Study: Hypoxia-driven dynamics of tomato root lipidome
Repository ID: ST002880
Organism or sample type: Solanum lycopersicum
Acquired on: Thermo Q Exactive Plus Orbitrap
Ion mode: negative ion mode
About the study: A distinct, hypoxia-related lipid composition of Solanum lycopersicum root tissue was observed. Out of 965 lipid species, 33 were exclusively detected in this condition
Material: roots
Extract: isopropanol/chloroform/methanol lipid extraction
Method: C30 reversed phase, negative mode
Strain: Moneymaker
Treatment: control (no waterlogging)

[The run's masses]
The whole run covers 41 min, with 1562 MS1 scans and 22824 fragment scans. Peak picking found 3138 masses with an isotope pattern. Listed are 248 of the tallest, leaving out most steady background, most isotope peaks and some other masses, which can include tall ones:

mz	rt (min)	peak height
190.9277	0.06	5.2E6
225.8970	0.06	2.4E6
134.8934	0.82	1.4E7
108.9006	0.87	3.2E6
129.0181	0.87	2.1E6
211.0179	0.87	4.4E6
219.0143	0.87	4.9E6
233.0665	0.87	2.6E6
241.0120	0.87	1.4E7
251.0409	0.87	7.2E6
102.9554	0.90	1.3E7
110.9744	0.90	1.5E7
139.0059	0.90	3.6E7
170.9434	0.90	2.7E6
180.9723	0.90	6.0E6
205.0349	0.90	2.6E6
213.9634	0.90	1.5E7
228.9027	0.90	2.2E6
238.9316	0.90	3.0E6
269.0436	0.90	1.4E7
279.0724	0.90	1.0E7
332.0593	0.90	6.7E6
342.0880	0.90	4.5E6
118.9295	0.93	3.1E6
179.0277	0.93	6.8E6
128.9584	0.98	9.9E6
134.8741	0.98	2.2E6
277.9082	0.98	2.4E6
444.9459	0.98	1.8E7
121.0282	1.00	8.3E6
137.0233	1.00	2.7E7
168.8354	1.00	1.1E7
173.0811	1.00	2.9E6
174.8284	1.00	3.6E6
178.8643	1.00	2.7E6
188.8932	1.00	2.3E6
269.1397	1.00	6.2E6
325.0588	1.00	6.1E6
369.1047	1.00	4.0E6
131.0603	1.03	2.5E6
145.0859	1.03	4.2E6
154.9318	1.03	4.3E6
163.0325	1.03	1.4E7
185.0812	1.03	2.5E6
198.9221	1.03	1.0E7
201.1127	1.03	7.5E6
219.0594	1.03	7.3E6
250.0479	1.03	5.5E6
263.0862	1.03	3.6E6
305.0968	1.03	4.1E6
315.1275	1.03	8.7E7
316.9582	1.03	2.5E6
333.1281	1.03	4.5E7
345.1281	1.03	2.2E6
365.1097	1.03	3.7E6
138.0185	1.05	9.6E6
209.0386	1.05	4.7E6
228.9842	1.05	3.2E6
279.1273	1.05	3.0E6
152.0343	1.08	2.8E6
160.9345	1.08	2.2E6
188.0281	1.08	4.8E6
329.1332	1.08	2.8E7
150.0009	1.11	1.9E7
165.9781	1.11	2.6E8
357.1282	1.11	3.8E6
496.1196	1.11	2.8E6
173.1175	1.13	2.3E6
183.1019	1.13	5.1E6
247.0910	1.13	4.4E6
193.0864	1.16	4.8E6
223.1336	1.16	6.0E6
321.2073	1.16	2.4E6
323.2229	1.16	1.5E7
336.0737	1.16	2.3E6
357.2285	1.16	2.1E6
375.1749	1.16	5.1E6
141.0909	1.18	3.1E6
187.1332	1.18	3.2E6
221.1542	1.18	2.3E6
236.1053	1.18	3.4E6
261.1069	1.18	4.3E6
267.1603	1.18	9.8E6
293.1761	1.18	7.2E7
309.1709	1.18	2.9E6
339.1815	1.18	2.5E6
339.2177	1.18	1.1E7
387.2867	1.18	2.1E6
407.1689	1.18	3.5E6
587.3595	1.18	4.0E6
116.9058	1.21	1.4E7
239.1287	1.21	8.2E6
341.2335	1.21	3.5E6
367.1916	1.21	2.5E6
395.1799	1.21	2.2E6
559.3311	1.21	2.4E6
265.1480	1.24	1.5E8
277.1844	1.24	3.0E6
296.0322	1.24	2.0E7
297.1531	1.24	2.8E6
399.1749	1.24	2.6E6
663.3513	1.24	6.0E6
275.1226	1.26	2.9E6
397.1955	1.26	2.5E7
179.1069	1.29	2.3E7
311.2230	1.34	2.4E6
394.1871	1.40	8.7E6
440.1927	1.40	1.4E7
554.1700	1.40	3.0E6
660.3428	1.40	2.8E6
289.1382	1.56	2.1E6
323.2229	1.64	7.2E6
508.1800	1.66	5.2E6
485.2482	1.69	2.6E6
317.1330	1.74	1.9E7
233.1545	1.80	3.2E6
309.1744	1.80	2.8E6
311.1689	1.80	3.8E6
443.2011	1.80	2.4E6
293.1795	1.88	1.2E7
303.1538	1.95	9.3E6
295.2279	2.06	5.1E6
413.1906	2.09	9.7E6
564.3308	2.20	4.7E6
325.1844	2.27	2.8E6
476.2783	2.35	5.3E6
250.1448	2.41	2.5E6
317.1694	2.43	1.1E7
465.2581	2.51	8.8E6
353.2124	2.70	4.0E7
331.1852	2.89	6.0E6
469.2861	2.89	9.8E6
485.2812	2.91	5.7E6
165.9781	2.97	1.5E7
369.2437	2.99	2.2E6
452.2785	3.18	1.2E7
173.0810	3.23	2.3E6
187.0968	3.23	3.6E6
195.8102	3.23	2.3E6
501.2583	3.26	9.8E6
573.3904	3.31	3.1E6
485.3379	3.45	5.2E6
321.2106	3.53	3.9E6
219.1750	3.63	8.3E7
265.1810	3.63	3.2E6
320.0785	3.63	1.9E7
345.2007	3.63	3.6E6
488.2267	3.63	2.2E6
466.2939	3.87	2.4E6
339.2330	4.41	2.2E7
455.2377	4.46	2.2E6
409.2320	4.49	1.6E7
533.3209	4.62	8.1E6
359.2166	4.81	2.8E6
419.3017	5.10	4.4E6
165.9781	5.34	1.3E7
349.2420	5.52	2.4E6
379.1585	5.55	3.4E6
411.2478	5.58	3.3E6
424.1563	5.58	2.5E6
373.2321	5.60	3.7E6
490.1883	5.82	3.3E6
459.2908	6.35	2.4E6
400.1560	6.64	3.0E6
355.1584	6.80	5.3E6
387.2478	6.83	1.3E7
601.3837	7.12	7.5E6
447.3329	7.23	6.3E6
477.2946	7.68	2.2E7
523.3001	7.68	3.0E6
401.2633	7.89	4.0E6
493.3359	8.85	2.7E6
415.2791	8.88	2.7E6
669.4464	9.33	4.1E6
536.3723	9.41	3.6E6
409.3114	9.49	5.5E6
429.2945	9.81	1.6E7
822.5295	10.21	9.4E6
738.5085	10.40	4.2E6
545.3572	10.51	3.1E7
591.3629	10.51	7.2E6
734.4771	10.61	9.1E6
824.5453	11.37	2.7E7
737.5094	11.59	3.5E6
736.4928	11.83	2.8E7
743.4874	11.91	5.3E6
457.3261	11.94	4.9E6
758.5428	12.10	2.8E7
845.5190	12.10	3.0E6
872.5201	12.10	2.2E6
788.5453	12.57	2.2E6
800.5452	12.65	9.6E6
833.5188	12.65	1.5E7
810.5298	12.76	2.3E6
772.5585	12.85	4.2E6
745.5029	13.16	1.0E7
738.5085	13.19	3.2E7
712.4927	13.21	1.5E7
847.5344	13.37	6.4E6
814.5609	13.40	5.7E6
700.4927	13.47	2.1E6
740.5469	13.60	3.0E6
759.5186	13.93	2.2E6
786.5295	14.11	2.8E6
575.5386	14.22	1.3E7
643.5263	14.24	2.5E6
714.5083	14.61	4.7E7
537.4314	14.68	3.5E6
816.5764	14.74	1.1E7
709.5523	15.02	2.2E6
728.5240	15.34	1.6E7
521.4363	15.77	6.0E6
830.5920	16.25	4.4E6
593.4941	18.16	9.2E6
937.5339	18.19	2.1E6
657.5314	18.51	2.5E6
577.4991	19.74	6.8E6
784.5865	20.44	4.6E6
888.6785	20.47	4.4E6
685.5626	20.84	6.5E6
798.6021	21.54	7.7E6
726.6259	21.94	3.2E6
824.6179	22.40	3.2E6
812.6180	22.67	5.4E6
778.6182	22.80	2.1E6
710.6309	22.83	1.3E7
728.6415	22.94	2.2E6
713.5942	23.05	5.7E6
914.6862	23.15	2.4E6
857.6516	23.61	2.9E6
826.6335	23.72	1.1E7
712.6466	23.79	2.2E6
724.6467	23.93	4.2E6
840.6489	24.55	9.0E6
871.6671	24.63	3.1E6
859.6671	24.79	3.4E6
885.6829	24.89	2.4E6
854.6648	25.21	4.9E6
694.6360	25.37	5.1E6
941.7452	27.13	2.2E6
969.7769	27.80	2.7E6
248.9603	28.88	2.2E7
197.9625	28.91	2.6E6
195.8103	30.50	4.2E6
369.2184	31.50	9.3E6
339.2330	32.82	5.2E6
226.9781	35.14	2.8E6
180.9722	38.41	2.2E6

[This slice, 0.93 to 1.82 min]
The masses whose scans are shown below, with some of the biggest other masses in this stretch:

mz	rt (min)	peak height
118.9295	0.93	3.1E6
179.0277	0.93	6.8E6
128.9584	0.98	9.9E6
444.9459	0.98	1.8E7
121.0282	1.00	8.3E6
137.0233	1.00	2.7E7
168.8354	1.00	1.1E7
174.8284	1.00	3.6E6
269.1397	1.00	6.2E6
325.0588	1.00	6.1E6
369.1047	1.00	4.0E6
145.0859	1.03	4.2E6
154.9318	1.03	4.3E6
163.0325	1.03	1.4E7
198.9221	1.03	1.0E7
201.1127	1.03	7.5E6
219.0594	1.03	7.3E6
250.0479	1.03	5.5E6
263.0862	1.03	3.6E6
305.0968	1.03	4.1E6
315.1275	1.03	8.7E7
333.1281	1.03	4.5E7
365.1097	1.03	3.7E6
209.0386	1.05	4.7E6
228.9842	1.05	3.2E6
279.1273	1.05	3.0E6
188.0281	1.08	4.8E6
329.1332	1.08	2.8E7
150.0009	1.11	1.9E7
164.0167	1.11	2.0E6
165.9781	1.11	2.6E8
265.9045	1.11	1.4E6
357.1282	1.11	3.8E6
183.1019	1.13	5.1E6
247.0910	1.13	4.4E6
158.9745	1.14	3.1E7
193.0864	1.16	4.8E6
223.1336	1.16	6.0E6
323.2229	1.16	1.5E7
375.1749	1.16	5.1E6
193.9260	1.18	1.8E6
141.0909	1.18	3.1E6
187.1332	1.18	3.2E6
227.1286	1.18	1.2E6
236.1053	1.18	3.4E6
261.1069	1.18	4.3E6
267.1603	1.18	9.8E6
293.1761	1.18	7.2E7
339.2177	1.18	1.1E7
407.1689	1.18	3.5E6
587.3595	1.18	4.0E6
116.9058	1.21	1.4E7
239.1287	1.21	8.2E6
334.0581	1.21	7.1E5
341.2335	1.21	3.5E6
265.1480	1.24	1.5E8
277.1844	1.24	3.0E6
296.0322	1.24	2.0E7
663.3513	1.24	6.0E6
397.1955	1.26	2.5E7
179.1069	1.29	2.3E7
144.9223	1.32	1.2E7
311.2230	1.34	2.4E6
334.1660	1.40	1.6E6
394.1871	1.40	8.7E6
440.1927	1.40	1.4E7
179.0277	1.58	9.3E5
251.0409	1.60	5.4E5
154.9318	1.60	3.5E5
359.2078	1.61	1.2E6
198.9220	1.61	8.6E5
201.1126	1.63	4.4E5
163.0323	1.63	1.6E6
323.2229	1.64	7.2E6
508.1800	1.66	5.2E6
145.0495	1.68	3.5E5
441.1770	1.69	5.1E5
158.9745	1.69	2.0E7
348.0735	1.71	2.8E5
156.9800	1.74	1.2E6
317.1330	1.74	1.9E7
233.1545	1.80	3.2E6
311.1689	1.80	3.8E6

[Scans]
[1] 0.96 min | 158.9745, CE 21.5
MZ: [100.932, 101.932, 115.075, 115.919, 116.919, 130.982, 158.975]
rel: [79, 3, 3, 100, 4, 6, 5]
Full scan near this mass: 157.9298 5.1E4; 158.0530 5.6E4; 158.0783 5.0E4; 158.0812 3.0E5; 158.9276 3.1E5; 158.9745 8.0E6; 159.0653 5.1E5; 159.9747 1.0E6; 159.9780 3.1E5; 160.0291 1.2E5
Reads as inorganic or metal-containing ion.

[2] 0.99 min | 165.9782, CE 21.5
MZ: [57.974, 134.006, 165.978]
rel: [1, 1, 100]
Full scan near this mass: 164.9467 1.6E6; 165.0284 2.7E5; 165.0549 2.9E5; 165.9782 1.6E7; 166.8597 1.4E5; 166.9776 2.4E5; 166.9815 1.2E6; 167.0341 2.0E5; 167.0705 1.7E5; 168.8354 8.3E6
Reads as inorganic or metal-containing ion. A better scan would help confirm this.

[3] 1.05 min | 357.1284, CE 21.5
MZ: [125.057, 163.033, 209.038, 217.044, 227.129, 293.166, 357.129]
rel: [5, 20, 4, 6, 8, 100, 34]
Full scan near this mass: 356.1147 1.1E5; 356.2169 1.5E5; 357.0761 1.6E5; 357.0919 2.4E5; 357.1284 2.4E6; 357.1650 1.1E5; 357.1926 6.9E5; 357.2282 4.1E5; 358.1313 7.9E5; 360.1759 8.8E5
Tentative formulas, best first: C19H21N2O3S-, score 0.22. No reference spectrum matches.

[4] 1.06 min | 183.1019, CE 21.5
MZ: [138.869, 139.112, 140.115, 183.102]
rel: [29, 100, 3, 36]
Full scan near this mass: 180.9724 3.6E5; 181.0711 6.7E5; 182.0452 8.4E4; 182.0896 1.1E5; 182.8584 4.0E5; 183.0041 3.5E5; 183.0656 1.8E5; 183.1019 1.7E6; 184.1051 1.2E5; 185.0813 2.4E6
Mass differences fit CO2 to 139.112. Tentative formulas, best first: C4H16N4O2P-, score 0.08. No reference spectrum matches.

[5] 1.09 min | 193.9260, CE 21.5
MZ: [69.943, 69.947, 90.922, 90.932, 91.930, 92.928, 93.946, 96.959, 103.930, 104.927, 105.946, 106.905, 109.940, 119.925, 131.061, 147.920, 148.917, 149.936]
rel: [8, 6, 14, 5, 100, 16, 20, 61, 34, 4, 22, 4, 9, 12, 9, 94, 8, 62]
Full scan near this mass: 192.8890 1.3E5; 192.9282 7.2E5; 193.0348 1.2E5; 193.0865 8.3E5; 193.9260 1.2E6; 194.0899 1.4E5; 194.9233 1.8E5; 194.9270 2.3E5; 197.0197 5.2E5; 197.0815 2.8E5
Reads as inorganic or metal-containing ion.

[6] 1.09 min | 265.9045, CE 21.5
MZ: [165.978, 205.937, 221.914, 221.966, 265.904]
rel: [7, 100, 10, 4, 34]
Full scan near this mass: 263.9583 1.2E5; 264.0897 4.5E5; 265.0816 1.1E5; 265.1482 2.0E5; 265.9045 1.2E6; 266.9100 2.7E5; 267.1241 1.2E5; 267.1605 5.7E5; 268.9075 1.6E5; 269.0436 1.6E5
Reads as inorganic or metal-containing ion.

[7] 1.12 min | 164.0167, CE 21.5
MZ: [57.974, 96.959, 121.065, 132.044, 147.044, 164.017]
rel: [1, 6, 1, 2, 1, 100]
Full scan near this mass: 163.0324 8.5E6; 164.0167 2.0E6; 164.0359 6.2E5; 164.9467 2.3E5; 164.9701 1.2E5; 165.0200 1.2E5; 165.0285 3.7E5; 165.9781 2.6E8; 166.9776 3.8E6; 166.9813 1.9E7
Reads as inorganic or metal-containing ion.

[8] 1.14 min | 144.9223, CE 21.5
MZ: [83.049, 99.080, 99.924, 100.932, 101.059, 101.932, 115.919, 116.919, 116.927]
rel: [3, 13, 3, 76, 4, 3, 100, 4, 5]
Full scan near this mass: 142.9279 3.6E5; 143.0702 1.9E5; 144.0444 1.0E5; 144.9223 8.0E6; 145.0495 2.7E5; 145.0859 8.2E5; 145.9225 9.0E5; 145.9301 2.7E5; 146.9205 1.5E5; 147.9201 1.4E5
Reads as inorganic or metal-containing ion.

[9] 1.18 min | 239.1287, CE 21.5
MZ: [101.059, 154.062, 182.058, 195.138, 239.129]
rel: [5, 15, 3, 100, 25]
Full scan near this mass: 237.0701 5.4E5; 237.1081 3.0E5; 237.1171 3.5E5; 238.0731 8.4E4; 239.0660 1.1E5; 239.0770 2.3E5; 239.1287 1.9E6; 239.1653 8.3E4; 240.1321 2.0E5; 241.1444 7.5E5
Likely formula C13H20O4 ([M-H]-, ion C13H19O4-).
Peaks: 195.138 C12H19O2-; 239.129 precursor
Possible structures for C13H20O4 [M-H]- (probability): CC(C)CC(=O)C1=C(O)C(CC(C)C)OC1=O, p=0.07; CC(C)(C)C(=O)C1(O)OC(=O)C=C1C(C)(C)C (in silico), p=0.07; something else, p=0.86

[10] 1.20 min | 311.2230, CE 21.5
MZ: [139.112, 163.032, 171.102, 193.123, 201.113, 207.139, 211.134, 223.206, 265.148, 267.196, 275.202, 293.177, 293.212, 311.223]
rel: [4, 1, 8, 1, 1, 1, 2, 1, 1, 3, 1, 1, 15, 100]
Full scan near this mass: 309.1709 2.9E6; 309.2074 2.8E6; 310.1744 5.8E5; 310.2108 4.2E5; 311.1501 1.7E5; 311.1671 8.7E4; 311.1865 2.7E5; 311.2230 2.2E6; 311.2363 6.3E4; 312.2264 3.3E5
Composition C18H31O4-; not identified further. Class: Fatty Acyls.
Peaks: 171.102 C9H15O3-; 193.123 C12H17O2-; 201.113 C10H17O4-; 207.139 C13H19O2-; 211.134 C12H19O3-; 223.206 C15H27O-; 267.196 C16H27O3-; 275.202 C18H27O2-; 293.212 C18H29O3-; 311.223 precursor

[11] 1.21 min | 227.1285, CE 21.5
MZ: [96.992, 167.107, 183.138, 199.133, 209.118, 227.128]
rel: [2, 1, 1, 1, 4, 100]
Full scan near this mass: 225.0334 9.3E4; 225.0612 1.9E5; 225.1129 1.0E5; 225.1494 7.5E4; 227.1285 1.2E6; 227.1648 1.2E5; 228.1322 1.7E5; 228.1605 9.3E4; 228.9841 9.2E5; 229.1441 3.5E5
Composition C12H19O4-; not identified further. Possibly formed in the source.
Peaks: 167.107 C10H15O2-; 199.133 C11H19O3-; 209.118 C12H17O3-; 227.128 precursor

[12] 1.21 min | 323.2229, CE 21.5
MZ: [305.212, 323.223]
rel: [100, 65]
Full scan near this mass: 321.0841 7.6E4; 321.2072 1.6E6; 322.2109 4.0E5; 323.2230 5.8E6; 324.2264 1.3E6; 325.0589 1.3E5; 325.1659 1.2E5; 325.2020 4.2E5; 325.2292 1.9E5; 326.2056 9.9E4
Likely formula C19H32O4 ([M-H]-, ion C19H31O4-).
Peaks: 305.212 C19H29O3-; 323.223 precursor

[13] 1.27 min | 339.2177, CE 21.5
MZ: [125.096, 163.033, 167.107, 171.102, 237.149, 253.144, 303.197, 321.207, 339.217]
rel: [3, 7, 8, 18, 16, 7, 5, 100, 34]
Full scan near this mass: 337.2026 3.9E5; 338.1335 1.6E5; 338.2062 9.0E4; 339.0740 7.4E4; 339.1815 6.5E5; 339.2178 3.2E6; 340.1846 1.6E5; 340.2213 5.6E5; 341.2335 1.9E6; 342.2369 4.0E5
Likely formula C19H32O5 ([M-H]-, ion C19H31O5-).
Peaks: 167.107 C10H15O2-; 171.102 C9H15O3-; 237.149 C14H21O3-; 253.144 C14H21O4-; 303.197 C19H27O3-; 321.207 C19H29O4-; 339.217 precursor

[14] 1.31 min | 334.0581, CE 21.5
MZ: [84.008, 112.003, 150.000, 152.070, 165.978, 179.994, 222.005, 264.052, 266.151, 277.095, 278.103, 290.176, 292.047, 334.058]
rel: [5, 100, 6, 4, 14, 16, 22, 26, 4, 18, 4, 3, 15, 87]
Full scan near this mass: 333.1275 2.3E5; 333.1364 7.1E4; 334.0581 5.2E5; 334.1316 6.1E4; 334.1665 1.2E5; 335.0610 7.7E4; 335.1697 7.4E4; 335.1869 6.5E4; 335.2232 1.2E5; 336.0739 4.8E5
Tentative composition C16H8N5O4-. This ion alone may not settle the call.

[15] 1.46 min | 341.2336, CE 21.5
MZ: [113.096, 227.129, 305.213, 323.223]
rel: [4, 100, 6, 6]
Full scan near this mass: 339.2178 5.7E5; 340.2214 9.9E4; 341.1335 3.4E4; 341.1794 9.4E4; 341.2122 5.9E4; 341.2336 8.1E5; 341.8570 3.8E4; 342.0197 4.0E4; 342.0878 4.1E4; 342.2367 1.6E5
Composition C19H33O5-; not identified further. Class: Fatty Acyls.
Peaks: 227.129 C12H19O4-; 305.213 C19H29O3-; 323.223 C19H31O4-

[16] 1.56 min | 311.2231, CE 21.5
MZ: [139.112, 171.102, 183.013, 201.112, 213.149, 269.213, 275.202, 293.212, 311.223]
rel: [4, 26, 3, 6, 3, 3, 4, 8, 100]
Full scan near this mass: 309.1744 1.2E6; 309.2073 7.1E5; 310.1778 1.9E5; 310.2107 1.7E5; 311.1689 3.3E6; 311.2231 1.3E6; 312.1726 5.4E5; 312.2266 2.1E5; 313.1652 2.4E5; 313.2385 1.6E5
Likely formula C18H32O4 ([M-H]-, ion C18H31O4-).
Peaks: 171.102 C9H15O3-; 201.112 C10H17O4-; 213.149 C12H21O3-; 269.213 C16H29O3-; 275.202 C18H27O2-; 293.212 C18H29O3-; 311.223 precursor

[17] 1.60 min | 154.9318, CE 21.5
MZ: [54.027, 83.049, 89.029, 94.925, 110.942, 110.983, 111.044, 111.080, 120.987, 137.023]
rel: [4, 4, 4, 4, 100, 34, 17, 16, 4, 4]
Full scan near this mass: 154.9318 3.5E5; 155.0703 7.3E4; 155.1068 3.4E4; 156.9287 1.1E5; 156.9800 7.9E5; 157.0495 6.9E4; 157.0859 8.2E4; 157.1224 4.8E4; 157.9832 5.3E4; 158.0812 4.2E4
Reads as inorganic or metal-containing ion.

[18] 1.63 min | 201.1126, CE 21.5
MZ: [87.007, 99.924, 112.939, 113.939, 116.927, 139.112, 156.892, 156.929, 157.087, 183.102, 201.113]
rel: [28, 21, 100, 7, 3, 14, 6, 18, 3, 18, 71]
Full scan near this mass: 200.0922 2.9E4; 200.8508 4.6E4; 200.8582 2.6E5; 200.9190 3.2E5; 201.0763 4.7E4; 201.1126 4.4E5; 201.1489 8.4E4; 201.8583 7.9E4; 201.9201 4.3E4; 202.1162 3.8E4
Tentative composition C10H17O4-. The spectrum may be mixed.

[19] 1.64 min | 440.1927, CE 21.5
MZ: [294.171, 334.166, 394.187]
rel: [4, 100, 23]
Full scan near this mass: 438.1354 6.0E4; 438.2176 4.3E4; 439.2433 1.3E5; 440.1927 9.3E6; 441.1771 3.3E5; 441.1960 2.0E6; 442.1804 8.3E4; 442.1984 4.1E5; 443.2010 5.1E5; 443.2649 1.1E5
Composition C21H30NO9-; not identified further.
Peaks: 334.166 C18H24NO5-; 394.187 C20H28NO7-

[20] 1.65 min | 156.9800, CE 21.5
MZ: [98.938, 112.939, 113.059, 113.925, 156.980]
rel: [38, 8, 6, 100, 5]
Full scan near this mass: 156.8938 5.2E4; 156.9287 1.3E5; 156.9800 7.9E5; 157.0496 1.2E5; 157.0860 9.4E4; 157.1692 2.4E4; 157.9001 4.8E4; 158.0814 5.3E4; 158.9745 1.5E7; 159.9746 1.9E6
Reads as inorganic or metal-containing ion.

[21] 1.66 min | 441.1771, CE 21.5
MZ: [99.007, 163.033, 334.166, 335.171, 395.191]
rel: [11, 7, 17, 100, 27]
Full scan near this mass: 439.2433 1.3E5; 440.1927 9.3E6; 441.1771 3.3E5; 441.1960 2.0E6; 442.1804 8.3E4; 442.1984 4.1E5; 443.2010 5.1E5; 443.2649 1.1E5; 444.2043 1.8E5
Tentative composition C21H29O10-. A better scan would help confirm this. The spectrum may be mixed.

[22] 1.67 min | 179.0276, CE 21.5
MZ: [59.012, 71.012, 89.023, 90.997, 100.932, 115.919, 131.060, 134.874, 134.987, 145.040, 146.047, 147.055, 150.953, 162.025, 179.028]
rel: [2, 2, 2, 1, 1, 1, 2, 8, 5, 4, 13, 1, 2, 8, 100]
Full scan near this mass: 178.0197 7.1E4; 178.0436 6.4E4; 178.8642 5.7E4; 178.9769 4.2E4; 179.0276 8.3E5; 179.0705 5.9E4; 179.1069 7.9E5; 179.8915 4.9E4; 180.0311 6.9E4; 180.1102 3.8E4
No confident formula. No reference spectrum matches. The spectrum may be mixed.

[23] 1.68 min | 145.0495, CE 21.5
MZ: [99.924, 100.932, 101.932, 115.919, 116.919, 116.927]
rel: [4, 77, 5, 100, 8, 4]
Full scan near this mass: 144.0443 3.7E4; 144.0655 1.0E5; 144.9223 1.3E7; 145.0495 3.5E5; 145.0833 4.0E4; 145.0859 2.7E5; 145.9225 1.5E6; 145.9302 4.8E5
Reads as inorganic or metal-containing ion. The spectrum may be mixed.

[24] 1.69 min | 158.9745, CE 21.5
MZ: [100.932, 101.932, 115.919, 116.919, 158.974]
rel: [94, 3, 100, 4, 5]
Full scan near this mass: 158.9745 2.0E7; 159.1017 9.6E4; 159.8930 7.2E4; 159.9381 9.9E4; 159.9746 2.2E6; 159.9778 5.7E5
Reads as inorganic or metal-containing ion.

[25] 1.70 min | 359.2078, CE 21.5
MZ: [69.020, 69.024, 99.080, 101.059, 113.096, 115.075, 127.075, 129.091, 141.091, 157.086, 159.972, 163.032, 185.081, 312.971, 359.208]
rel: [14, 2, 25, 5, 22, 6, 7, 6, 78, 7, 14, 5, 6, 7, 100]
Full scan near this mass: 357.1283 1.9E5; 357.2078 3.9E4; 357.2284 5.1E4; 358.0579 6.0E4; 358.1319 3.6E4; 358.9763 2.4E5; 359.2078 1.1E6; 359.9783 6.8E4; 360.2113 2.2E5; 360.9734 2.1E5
Tentative composition C18H31O7-.

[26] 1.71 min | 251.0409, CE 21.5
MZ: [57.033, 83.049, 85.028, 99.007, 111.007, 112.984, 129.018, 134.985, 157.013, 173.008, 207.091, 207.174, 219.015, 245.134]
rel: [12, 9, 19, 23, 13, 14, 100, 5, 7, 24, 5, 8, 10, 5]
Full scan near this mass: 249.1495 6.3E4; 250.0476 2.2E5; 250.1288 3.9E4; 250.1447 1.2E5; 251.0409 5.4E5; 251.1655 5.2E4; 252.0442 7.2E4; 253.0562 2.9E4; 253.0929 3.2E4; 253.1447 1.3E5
Composition C8H11O9-; not identified further.

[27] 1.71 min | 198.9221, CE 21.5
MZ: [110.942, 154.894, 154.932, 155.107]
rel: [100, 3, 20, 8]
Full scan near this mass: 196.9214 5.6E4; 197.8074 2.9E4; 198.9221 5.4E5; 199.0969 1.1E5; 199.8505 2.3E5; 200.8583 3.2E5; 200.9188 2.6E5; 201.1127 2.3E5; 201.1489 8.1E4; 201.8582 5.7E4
Reads as inorganic or metal-containing ion.

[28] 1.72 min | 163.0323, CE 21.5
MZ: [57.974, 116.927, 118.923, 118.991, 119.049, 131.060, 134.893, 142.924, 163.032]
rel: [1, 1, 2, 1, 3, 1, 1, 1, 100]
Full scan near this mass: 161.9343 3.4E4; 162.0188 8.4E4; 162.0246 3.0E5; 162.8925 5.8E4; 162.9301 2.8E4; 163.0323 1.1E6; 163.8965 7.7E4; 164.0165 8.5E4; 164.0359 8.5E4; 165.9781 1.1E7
Reads as inorganic or metal-containing ion. A better scan would help confirm this.

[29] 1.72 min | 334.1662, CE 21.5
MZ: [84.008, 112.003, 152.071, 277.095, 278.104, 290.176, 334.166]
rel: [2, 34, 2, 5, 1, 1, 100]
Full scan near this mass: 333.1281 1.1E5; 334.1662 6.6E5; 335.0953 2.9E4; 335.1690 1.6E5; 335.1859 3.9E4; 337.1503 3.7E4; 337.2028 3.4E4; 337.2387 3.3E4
Comes out with scan 19, which has this ion among its fragments, so it may be a piece formed before the scan. Going by this scan only: Tentative composition C18H24NO5-.

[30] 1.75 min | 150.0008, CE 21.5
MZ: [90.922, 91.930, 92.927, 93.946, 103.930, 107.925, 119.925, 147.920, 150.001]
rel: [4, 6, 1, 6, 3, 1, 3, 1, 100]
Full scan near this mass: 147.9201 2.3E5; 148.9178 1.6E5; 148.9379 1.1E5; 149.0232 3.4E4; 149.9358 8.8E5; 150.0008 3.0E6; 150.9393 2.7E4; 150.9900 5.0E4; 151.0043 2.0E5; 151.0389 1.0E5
Reads as inorganic or metal-containing ion.

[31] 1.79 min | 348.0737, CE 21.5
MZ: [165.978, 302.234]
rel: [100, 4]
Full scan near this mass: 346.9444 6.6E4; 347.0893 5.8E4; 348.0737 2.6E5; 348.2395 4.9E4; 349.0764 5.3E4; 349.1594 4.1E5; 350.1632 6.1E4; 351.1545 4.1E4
Reads as inorganic or metal-containing ion.

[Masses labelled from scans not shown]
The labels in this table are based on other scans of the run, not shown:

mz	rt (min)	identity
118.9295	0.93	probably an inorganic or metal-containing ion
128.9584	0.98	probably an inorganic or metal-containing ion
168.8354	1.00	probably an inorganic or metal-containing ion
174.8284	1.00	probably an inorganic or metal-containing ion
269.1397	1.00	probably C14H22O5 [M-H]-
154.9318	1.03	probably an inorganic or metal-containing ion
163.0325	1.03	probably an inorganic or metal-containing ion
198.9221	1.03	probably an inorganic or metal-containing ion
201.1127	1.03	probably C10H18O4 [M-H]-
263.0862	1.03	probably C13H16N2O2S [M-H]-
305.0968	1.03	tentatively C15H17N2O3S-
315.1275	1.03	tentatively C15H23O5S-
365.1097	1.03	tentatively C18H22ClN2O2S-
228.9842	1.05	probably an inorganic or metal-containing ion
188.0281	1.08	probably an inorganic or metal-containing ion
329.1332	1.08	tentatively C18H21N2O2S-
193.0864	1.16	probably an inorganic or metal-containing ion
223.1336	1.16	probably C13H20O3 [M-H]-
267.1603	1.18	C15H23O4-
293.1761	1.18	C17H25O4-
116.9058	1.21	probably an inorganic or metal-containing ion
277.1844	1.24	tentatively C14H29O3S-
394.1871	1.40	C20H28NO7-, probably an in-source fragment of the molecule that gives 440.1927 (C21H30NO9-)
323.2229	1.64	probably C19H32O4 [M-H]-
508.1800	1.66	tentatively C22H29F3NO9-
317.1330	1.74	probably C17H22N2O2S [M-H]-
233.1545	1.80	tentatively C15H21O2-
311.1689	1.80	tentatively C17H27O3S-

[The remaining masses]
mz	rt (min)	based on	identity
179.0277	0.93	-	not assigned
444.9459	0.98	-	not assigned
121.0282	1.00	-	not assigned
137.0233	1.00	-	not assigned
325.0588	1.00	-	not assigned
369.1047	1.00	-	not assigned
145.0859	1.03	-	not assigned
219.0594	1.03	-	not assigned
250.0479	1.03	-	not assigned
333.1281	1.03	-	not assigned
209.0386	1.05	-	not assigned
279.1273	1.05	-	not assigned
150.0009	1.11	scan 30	probably an inorganic or metal-containing ion
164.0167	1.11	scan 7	probably an inorganic or metal-containing ion
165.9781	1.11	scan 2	probably an inorganic or metal-containing ion
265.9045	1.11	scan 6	probably an inorganic or metal-containing ion
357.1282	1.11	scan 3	not assigned
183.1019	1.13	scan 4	not assigned
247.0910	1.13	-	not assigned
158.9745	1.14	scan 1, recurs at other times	probably an inorganic or metal-containing ion (perhaps background, or a peak's tail)
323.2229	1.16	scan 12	probably C19H32O4 [M-H]-
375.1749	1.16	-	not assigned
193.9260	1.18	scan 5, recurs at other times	probably an inorganic or metal-containing ion (perhaps background, or a peak's tail)
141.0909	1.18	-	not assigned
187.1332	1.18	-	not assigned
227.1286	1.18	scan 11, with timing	C12H19O4-, probably an in-source fragment of the molecule that gives 341.2335 (C19H33O5-)
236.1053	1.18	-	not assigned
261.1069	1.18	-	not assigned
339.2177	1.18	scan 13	probably C19H32O5 [M-H]-
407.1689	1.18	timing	probably [M+CF3COO]- of the molecule that gives 293.1761 (C17H26O4)
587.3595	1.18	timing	probably [2M-H]- of the molecule that gives 293.1761 (C17H26O4)
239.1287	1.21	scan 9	probably C13H20O4 [M-H]-
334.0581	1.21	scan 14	tentatively C16H8N5O4-
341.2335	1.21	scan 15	C19H33O5-
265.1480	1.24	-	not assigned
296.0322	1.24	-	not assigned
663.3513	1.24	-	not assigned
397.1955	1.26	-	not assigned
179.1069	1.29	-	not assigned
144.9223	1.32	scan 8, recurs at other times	probably an inorganic or metal-containing ion (perhaps background, or a peak's tail)
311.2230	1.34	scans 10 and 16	probably C18H32O4 [M-H]-
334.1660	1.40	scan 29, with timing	C18H24NO5-, probably an in-source fragment of the molecule that gives 440.1927 (C21H30NO9-)
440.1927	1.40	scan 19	C21H30NO9-
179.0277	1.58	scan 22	not assigned
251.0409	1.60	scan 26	probably C8H11O9-
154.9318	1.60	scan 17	probably an inorganic or metal-containing ion
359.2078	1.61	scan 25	tentatively C18H31O7-
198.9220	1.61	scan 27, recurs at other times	probably an inorganic or metal-containing ion (perhaps background, or a peak's tail)
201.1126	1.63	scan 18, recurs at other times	tentatively C10H17O4- (the spectrum may be mixed) (perhaps background, or a peak's tail)
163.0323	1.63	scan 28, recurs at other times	probably an inorganic or metal-containing ion (perhaps background, or a peak's tail)
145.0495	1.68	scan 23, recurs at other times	probably an inorganic or metal-containing ion (perhaps background, or a peak's tail)
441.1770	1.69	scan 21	tentatively C21H29O10- (the spectrum may be mixed)
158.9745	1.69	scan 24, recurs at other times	probably an inorganic or metal-containing ion (perhaps background, or a peak's tail)
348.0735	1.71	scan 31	probably an inorganic or metal-containing ion
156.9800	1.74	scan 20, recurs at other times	probably an inorganic or metal-containing ion (perhaps background, or a peak's tail)

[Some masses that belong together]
- At 1.18 min, 3 masses probably come from one molecule, C17H26O4: 293.1761 [M-H]-, 407.1689 [M+CF3COO]- and 587.3595 [2M-H]-.